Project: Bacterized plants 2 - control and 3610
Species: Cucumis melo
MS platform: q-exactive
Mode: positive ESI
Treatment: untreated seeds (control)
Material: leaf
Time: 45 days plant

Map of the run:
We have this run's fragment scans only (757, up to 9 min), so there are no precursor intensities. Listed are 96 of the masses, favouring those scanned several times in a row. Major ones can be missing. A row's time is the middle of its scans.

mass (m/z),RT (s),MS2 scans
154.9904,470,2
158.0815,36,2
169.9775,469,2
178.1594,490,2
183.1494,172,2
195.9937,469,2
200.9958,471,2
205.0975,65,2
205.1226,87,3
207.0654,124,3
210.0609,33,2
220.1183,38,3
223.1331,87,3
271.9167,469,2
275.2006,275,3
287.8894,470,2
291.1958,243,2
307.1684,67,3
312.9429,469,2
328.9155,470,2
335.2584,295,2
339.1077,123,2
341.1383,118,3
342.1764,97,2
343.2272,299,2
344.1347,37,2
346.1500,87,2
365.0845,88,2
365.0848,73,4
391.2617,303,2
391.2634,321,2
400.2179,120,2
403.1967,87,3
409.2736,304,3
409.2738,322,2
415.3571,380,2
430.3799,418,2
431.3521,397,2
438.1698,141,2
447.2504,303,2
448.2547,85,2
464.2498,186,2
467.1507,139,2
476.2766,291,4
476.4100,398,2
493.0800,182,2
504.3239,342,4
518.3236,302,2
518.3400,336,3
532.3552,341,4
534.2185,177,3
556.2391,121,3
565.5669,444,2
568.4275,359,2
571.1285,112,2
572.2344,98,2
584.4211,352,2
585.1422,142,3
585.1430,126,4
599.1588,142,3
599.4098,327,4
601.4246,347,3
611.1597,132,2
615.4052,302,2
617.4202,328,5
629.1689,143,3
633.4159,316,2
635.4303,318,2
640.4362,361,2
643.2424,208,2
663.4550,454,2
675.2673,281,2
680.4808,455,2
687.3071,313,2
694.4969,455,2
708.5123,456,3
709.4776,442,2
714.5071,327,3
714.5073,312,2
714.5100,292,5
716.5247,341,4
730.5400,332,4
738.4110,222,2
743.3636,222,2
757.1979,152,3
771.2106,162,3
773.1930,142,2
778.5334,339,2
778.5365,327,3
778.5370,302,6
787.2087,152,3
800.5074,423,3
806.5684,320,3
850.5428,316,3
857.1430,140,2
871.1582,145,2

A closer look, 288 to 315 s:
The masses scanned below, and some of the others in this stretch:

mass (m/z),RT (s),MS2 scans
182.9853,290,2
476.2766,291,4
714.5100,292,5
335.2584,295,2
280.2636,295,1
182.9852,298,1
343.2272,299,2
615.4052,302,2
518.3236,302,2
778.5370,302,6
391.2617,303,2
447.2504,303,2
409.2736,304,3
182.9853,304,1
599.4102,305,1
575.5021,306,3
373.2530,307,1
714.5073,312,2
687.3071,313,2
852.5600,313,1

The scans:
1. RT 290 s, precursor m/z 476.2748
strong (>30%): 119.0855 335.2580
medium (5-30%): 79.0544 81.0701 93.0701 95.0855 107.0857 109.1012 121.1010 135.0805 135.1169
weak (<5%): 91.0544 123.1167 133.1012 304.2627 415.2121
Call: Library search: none. Ranked ion formulas (unconfirmed): C21H44NNaO7P+ 0.27. Fragments with one fitting formula: 135.1169 C10H15+, 135.0805 C9H11O+, 121.1010 C9H13+, 119.0855 C9H11+, 109.1012 C8H13+, 107.0857 C8H11+, 95.0855 C7H11+, 93.0701 C7H9+, 81.0701 C6H9+, 79.0544 C6H7+.

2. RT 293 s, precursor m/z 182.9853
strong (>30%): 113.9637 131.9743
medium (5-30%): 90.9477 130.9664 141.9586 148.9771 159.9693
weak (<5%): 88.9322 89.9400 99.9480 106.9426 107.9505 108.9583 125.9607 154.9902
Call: Likely inorganic or metal-containing ion.

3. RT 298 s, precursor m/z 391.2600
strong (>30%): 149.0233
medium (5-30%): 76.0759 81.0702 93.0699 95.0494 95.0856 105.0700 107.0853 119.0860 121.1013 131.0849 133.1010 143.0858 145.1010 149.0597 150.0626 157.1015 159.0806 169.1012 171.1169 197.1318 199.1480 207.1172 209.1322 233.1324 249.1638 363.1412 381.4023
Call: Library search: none. Ranked ion formulas (unconfirmed): C22H35N2O4+ 0.57. If right, neutral C22H34N2O4, [M+H]+. Assuming C22H35N2O4+: fragment formulas: 249.1638 C19H21+, 209.1322 C16H17+, 207.1172 C16H15+, 199.1480 C15H19+, 197.1318 C15H17+, 171.1169 C13H15+, 169.1012 C13H13+, 159.0806 C11H11O+, 157.1015 C12H13+, 149.0597 C9H9O2+, 149.0233 C8H5O3+, 145.1010 C11H13+, 143.0858 C11H11+, 133.1010 C10H13+, 131.0849 C10H11+, 121.1013 C9H13+, 119.0860 C9H11+, 107.0853 C8H11+, 105.0700 C8H9+, 95.0856 C7H11+, 95.0494 C6H7O+, 93.0699 C7H9+, 81.0702 C6H9+, 76.0759 C3H10NO+.

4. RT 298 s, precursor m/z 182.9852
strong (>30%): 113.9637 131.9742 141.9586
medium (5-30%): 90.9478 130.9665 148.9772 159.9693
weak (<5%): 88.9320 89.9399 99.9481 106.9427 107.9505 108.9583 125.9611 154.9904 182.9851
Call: Likely inorganic or metal-containing ion.

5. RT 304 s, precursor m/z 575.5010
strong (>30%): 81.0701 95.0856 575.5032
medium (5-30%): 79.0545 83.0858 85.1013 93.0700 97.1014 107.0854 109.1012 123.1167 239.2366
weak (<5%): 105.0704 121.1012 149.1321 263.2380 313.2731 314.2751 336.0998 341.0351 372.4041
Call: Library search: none. Ranked ion formulas (unconfirmed): C35H68NaO4+ 0.10. Fragments with one fitting formula: 149.1321 C11H17+, 123.1167 C9H15+, 121.1012 C9H13+, 109.1012 C8H13+, 107.0854 C8H11+, 105.0704 C8H9+, 97.1014 C7H13+, 95.0856 C7H11+, 93.0700 C7H9+, 85.1013 C6H13+, 83.0858 C6H11+, 81.0701 C6H9+, 79.0545 C6H7+.

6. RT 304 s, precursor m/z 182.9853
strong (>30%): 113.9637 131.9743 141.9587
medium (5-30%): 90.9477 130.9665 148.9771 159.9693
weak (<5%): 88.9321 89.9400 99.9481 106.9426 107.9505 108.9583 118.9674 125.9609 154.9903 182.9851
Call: Likely inorganic or metal-containing ion.

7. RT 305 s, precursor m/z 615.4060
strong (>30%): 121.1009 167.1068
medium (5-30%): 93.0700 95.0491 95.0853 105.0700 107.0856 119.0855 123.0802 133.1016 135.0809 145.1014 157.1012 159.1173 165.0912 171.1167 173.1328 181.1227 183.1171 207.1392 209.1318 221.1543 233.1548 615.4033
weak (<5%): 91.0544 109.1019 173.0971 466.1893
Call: Best ion formula, uncertain: C40H55O5+.
Annotated peaks:
  91.0544 C7H7+
  93.0700 C7H9+
  95.0491 C6H7O+
  95.0853 C7H11+
  105.0700 C8H9+
  107.0856 C8H11+
  109.1019 C8H13+
  119.0855 C9H11+
  121.1009 C9H13+
  123.0802 C8H11O+
  133.1016 C10H13+
  135.0809 C9H11O+
  145.1014 C11H13+
  157.1012 C12H13+
  159.1173 C12H15+
  165.0912 C10H13O2+
  167.1068 C10H15O2+
  171.1167 C13H15+
  173.0971 C12H13O+
  173.1328 C13H17+
  181.1227 C11H17O2+
  183.1171 C14H15+
  209.1318 C16H17+
  221.1543 C14H21O2+
  615.4033 C40H55O5+ precursor

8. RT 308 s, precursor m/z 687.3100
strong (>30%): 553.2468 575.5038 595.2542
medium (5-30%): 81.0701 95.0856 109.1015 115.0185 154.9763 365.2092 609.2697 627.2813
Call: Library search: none. Formula: undetermined. Fragments with one fitting formula: 109.1015 C8H13+, 95.0856 C7H11+, 81.0701 C6H9+.

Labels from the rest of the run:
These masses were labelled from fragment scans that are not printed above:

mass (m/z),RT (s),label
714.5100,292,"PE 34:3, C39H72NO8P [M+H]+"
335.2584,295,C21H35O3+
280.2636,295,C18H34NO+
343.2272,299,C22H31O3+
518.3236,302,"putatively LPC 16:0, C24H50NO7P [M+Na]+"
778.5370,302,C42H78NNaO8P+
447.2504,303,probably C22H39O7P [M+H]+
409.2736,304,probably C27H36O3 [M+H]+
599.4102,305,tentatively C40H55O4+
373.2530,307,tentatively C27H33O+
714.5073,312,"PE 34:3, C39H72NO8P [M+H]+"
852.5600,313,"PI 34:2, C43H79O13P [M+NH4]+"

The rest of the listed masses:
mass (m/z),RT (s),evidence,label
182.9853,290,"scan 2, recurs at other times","probably an inorganic or metal-containing ion (perhaps background, or a peak's tail)"
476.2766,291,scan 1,not assigned
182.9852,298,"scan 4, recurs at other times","probably an inorganic or metal-containing ion (perhaps background, or a peak's tail)"
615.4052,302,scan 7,tentatively C40H55O5+
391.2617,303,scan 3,not assigned
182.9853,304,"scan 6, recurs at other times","probably an inorganic or metal-containing ion (perhaps background, or a peak's tail)"
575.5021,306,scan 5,not assigned
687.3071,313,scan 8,not assigned